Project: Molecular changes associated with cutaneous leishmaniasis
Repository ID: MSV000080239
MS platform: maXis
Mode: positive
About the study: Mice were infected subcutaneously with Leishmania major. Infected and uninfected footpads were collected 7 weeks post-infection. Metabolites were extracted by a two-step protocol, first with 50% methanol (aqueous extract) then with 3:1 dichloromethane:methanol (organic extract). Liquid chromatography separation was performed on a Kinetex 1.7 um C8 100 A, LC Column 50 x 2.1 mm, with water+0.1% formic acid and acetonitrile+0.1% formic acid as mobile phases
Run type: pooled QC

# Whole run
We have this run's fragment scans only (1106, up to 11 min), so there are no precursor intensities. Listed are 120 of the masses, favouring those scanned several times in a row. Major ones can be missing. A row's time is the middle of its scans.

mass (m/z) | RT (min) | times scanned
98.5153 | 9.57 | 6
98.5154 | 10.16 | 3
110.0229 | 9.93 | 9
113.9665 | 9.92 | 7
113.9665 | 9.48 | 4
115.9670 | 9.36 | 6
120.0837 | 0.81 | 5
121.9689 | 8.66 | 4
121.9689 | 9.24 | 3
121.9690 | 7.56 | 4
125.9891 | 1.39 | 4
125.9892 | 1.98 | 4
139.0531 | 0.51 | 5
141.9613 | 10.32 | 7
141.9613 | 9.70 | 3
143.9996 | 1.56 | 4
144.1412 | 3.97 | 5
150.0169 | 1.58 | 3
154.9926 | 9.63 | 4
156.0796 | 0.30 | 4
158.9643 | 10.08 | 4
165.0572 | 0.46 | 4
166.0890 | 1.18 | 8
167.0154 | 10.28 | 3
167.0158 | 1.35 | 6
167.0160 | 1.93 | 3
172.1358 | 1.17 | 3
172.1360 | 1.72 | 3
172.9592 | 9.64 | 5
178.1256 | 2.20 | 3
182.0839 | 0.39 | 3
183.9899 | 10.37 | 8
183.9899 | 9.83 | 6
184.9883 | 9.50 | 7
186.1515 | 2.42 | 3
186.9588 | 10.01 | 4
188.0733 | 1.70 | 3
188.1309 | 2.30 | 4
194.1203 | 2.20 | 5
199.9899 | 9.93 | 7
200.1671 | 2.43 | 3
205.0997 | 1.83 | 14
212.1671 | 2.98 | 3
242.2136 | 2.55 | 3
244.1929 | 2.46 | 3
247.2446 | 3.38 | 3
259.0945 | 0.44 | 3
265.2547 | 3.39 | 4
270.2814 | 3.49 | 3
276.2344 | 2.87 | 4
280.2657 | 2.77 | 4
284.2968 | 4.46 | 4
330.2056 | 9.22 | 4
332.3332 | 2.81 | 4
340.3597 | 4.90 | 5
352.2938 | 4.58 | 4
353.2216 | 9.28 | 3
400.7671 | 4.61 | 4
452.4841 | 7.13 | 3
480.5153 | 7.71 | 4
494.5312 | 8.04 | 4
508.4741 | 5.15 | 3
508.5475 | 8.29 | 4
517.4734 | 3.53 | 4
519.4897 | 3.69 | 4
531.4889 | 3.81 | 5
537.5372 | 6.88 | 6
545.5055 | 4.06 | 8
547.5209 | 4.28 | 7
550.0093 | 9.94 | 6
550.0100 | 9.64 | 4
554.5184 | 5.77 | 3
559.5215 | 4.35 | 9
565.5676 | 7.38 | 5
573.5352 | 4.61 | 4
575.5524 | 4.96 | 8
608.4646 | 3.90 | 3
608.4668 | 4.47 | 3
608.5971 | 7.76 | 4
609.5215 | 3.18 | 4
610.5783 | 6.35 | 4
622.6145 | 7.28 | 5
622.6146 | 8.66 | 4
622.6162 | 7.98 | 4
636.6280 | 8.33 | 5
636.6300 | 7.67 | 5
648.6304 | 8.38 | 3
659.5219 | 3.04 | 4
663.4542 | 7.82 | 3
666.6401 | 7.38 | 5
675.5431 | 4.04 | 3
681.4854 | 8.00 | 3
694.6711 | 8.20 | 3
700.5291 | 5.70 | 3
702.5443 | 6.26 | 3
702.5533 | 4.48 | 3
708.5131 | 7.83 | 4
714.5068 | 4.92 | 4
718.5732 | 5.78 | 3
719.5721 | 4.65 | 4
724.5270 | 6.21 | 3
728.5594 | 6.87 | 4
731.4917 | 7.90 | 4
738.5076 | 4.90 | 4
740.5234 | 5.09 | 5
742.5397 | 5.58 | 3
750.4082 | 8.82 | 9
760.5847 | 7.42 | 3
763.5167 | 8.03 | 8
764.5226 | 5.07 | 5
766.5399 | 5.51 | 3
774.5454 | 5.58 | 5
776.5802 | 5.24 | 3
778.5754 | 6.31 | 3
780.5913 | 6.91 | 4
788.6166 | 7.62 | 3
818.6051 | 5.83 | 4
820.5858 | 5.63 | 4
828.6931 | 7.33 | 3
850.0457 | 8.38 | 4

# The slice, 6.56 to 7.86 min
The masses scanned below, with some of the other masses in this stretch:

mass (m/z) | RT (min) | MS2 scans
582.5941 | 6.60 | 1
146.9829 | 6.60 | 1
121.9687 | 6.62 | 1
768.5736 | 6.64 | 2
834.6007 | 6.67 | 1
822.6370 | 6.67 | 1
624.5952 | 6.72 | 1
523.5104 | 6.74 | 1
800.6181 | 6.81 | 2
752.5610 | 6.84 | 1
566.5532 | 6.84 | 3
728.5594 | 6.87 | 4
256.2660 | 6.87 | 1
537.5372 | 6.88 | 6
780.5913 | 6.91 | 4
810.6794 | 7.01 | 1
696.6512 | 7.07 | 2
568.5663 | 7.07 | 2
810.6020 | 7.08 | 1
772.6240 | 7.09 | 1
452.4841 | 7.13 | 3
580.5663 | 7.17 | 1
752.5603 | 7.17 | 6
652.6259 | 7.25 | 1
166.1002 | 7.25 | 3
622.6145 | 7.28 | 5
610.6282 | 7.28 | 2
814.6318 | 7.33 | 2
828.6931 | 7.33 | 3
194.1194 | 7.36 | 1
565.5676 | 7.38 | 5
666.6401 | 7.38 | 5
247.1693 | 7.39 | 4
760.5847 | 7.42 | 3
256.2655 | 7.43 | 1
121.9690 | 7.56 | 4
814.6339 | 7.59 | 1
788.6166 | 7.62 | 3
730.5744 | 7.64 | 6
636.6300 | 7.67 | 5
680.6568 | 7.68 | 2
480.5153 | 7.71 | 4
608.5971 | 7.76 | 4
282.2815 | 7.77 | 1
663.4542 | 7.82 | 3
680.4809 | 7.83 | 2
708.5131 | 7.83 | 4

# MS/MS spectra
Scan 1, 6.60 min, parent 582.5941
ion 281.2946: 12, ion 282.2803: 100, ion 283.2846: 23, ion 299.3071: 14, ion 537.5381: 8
Tentative composition C36H76N3O2+.
Fragment ions: 281.2946 C18H37N2+; 282.2803 C18H36NO+; 299.3071 C18H39N2O+; 537.5381 C34H69N2O2+
Candidates for C36H72N2O2 [M+NH4]+, with the chance of each: 0.43 N-[2-(hexadecanoylamino)ethyl]octadecanamide, CCCCCCCCCCCCCCCCCC(=O)NCCNC(=O)CCCCCCCCCCCCCCC; 0.57 other

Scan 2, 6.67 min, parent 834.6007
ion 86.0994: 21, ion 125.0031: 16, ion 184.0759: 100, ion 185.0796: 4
Likely the lipid PC 40:6 (C48H84NO8P, [M+H]+). A better scan would help confirm this.
Fragment ions: 184.0759 C12H10NO+

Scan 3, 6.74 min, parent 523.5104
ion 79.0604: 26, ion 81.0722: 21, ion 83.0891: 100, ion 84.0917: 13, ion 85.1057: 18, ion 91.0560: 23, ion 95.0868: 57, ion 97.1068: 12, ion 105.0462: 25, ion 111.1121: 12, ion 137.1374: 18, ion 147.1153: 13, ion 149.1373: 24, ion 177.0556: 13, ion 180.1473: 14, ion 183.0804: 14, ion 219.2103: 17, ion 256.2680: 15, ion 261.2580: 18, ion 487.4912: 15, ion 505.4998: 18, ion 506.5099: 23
Tentative composition C34H67O3+. A better scan would help confirm this. Some main peaks are unassigned, so the spectrum may be mixed.

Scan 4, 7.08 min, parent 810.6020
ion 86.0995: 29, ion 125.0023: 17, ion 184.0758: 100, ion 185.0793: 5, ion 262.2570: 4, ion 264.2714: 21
C46H85NO8P+; most likely C46H84NO8P as [M+H]+. No structure assigned. A better scan would help confirm this.
Fragment ions: 184.0758 C12H10NO+

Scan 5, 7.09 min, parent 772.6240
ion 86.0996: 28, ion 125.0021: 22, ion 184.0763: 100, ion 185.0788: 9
Formula: undetermined. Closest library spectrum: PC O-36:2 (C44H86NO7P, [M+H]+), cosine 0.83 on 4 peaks; too weak to name it.

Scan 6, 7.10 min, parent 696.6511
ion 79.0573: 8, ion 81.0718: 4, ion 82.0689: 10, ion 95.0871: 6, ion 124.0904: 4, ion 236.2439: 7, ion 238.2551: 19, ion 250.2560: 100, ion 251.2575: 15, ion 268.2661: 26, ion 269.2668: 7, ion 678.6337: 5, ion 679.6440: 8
Tentative composition C43H86NO5+. This spectrum alone may not be enough to confirm it. Some main peaks are unassigned, so the spectrum may be mixed.

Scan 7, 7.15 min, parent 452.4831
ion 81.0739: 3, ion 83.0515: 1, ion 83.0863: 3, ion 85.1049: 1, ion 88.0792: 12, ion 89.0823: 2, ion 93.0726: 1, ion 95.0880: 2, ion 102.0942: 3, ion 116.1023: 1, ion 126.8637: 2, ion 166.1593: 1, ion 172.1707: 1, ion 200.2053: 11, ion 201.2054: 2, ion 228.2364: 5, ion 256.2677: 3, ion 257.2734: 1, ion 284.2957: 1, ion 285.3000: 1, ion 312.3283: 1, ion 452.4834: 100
C30H62NO+; most likely C30H61NO as [M+H]+. No structure assigned.

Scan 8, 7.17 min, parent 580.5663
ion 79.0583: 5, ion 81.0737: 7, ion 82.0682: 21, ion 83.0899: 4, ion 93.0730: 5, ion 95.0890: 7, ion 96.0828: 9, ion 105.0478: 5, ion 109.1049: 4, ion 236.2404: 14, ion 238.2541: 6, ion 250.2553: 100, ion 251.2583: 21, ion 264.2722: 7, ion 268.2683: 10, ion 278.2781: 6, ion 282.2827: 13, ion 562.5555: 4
Ranked ion formulas (unconfirmed): C37H74NO3+ 0.41. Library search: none.

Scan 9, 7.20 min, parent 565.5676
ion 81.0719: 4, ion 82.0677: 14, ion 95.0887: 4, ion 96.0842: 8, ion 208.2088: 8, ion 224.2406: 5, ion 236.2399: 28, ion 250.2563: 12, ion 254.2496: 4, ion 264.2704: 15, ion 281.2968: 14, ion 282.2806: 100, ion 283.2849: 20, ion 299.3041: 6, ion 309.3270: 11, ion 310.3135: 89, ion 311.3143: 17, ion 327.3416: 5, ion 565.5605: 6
Composition C36H73N2O2+; not identified further. A better scan would help confirm this.

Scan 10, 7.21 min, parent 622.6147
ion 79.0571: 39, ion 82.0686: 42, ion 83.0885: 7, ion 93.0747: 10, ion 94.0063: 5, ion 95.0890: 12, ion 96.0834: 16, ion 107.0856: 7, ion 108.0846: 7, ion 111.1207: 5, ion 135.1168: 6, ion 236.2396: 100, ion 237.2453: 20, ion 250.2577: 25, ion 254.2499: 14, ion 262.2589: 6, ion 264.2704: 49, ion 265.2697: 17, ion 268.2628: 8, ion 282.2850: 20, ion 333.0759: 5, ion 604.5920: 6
Fragments with one fitting formula: 135.1168 C10H15+, 107.0856 C8H11+. Formula: undetermined. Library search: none.

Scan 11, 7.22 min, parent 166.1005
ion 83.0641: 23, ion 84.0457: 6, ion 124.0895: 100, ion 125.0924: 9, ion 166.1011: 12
Losses from the precursor: C2H2O to 124.0895. Fragments with one fitting formula: 84.0457 C4H6NO+. Formula: undetermined. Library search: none.

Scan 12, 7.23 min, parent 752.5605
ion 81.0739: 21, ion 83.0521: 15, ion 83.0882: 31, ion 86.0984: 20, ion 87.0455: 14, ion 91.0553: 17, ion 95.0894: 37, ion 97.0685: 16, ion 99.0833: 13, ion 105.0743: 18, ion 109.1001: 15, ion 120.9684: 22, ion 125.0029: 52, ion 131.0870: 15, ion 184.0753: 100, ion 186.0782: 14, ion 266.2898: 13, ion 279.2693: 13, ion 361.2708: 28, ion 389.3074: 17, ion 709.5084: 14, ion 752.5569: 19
Tentative composition C43H79NO7P+.

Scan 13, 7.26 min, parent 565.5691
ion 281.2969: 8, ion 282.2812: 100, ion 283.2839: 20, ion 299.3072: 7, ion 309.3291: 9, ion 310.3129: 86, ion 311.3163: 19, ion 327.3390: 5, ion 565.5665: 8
Likely N-[2-(hexadecanoylamino)ethyl]octadecanamide, CCCCCCCCCCCCCCCCCC(=O)NCCNC(=O)CCCCCCCCCCCCCCC or a close isomer (C36H72N2O2, [M+H]+).
Fragment ions: 281.2969 C18H37N2+; 282.2812 C18H36NO+; 299.3072 C18H39N2O+; 309.3291 C20H41N2+; 310.3129 C20H40NO+; 327.3390 C20H43N2O+; 565.5665 C36H73N2O2+ precursor

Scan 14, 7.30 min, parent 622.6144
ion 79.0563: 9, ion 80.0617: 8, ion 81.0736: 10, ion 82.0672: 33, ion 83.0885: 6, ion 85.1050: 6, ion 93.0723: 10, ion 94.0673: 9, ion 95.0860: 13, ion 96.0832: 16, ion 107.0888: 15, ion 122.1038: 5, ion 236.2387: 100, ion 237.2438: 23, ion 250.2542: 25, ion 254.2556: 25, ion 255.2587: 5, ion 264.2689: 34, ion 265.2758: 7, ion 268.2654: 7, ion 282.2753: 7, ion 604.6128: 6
A weak lead: Cer 40:1;O2, C40H79NO3, [M+H]+.
Fragment ions: 95.0860 C7H11+; 236.2387 C16H30N+; 250.2542 C17H32N+; 264.2689 C18H34N+; 268.2654 C17H34NO+

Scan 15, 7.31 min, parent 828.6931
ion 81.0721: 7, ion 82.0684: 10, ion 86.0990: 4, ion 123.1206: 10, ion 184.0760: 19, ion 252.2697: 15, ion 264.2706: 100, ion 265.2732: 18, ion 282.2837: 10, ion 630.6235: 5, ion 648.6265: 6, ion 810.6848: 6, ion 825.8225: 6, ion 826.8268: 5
Lipid HexCer 42:1;O3 (C48H93NO9, [M+H]+); chains and positions are not fixed. A better scan would help confirm this.
Fragment ions: 184.0760 C12H10NO+; 252.2697 C17H34N+; 264.2706 C18H34N+; 630.6235 C42H80NO2+; 648.6265 C42H82NO3+; 810.6848 C48H92NO8+

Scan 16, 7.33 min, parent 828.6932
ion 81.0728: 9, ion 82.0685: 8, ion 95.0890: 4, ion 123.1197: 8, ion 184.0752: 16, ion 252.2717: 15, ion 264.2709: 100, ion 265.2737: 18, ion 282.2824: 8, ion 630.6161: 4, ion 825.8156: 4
A weak lead: HexCer 42:1;O3, C48H93NO9, [M+H]+. A better scan would help confirm this.
Fragment ions: 184.0752 C12H10NO+; 264.2709 C18H34N+; 630.6161 C42H80NO2+

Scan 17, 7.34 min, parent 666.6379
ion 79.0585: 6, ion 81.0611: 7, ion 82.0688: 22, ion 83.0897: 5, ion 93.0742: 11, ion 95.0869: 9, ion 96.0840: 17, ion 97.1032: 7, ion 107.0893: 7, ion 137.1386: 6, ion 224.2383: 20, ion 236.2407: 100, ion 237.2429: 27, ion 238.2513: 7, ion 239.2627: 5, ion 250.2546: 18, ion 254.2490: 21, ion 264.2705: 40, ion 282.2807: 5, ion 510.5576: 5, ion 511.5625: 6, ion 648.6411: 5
Composition C42H84NO4+; not identified further. Some main peaks are unassigned, so the spectrum may be mixed.

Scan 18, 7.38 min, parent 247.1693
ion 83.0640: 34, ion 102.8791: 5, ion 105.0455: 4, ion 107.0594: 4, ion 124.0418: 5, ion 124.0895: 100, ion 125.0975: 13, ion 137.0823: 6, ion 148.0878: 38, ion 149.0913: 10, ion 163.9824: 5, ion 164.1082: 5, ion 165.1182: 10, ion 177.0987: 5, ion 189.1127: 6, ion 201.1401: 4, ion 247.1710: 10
Tentative composition C16H23O2+. This spectrum alone may not be enough to confirm it.
Fragment ions: 125.0975 C8H13O+; 148.0878 C10H12O+•; 247.1710 C16H23O2+ precursor

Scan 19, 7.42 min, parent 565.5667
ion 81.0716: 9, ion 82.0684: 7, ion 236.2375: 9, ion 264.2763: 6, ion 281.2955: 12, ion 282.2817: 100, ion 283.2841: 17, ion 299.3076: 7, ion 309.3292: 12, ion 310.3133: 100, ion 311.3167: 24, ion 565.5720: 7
Likely N-[2-(hexadecanoylamino)ethyl]octadecanamide, CCCCCCCCCCCCCCCCCC(=O)NCCNC(=O)CCCCCCCCCCCCCCC or a close isomer (C36H72N2O2, [M+H]+).
Fragment ions: 236.2375 C16H30N+; 281.2955 C18H37N2+; 282.2817 C18H36NO+; 299.3076 C18H39N2O+; 309.3292 C20H41N2+; 310.3133 C20H40NO+; 565.5720 C36H73N2O2+ precursor

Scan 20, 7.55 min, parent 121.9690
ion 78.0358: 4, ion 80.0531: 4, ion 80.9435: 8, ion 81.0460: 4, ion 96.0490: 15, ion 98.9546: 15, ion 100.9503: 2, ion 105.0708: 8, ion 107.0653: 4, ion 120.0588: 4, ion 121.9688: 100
Reads as iron adduct ion (FeC4H4N+). A better scan would help confirm this.

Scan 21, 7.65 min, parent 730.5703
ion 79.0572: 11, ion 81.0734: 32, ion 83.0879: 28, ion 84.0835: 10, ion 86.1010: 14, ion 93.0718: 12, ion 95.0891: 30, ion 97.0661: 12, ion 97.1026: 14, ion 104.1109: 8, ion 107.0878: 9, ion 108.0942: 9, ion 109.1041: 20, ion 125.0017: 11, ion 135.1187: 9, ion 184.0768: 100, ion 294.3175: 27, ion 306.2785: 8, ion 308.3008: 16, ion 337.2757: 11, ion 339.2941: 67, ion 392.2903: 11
C41H81NO7P+; most likely C41H80NO7P as [M+H]+. No structure assigned.
Fragment ions: 97.0661 C6H9O+; 184.0768 C12H10NO+; 294.3175 C20H40N+; 306.2785 C20H36NO+; 337.2757 C21H37O3+; 339.2941 C24H37N+•; 392.2903 C20H43NO4P+

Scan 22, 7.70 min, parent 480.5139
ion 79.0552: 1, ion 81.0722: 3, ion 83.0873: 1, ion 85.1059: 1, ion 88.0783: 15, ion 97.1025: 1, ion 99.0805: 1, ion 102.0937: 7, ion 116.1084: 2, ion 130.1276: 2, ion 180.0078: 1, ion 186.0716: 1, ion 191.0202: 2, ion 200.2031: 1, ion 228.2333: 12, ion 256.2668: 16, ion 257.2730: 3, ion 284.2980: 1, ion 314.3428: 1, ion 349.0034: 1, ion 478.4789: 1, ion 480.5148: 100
Tentative composition C32H66NO+. A better scan would help confirm this.

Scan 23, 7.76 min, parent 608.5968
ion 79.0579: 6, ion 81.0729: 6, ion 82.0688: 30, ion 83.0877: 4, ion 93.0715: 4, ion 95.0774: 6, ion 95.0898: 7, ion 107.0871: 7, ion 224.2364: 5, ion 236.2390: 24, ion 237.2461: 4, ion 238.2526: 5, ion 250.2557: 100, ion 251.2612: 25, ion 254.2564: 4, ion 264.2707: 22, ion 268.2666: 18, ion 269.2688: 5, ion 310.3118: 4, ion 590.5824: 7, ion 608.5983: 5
Tentative composition C39H78NO3+. A better scan would help confirm this. Some main peaks are unassigned, so the spectrum may be mixed.

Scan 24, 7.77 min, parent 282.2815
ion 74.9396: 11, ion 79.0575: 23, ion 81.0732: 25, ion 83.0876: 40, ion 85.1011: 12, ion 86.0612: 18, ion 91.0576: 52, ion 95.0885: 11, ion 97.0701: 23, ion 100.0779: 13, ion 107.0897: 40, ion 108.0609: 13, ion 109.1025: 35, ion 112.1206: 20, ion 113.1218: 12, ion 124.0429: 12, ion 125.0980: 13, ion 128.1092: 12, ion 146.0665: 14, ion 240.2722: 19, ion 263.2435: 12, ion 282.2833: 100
Losses from the precursor: C2H2O to 240.2722. Fragments with one fitting formula: 109.1025 C8H13+, 86.0612 C4H8NO+. Formula: undetermined. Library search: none.

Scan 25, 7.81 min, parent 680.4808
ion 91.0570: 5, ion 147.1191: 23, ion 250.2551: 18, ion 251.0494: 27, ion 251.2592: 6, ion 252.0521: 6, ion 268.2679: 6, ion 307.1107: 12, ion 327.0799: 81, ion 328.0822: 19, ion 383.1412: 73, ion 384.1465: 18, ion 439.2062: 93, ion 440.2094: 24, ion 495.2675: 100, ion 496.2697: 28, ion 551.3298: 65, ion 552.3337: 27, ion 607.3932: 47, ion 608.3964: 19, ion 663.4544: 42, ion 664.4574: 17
Likely Tris(2,4-di-tert-butylphenyl)phosphate, CC(C)(C)c1ccc(OP(=O)(Oc2ccc(C(C)(C)C)cc2C(C)(C)C)Oc2ccc(C(C)(C)C)cc2C(C)(C)C)c(C(C)(C)C)c1 (C42H63O4P, [M+NH4]+).
Fragment ions: 250.2551 C17H32N+; 383.1412 C22H24O4P+; 439.2062 C26H32O4P+; 495.2675 C30H40O4P+; 551.3298 C34H48O4P+; 607.3932 C38H56O4P+; 663.4544 C42H64O4P+
Candidates for C42H63O4P [M+NH4]+, with the chance of each: 0.70 Tris(2,4-di-tert-butylphenyl)phosphate, CC(C)(C)c1ccc(OP(=O)(Oc2ccc(C(C)(C)C)cc2C(C)(C)C)Oc2ccc(C(C)(C)C)cc2C(C)(C)C)c(C(C)(C)C)c1; 0.30 other

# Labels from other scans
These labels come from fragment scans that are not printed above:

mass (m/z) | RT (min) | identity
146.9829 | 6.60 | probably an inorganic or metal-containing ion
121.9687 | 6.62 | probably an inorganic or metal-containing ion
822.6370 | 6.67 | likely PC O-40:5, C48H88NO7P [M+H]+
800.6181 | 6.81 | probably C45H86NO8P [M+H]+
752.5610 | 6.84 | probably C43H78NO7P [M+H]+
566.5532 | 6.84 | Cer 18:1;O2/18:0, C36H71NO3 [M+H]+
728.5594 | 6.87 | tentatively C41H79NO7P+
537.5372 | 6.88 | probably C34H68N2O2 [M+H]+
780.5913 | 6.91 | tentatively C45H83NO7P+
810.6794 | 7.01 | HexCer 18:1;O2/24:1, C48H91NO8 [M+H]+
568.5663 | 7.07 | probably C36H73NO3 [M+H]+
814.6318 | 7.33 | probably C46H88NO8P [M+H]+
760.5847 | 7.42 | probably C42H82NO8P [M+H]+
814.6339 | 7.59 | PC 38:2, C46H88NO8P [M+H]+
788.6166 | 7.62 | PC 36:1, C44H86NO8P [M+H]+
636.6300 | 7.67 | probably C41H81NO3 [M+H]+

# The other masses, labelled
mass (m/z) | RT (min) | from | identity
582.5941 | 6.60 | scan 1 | tentatively C36H76N3O2+
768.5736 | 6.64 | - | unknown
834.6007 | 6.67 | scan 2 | likely PC 40:6, C48H84NO8P [M+H]+
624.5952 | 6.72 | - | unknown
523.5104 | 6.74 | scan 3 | tentatively C34H67O3+ (the spectrum may be mixed)
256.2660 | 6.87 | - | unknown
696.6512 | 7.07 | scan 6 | tentatively C43H86NO5+ (the spectrum may be mixed)
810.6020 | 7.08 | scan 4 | probably C46H84NO8P [M+H]+
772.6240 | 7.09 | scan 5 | unknown
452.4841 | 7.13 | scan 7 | probably C30H61NO [M+H]+
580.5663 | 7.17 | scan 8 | unknown
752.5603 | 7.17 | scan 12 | tentatively C43H79NO7P+
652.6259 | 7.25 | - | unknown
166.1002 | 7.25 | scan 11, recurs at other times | unknown (perhaps background, or a peak's tail)
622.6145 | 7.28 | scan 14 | tentatively Cer 40:1;O2, C40H79NO3 [M+H]+
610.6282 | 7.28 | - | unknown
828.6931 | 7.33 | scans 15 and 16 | likely HexCer 42:1;O3, C48H93NO9 [M+H]+
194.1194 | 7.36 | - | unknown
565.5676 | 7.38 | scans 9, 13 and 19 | likely N-[2-(hexadecanoylamino)ethyl]octadecanamide or an isomer, C36H72N2O2 [M+H]+, usually a lab contaminant
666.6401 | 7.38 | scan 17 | probably C42H84NO4+ (the spectrum may be mixed)
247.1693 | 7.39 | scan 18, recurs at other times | tentatively C16H23O2+ (perhaps background, or a peak's tail)
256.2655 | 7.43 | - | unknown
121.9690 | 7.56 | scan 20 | probably an iron adduct ion
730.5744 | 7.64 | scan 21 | probably C41H80NO7P [M+H]+
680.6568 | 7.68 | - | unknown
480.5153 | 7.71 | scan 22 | tentatively C32H66NO+
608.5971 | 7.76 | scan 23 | tentatively C39H78NO3+ (the spectrum may be mixed)
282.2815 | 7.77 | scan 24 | unknown
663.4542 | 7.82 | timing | probably [M+H]+ of the molecule that gives 680.4809 (likely Tris(2,4-di-tert-butylphenyl)phosphate), usually a lab contaminant
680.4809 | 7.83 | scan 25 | likely Tris(2,4-di-tert-butylphenyl)phosphate, C42H63O4P [M+NH4]+, usually a lab contaminant
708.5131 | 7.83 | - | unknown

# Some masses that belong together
- At 7.83 min, 2 masses probably come from one molecule, likely Tris(2,4-di-tert-butylphenyl)phosphate (C42H63O4P), usually a lab contaminant: 680.4809 [M+NH4]+ and 663.4542 [M+H]+.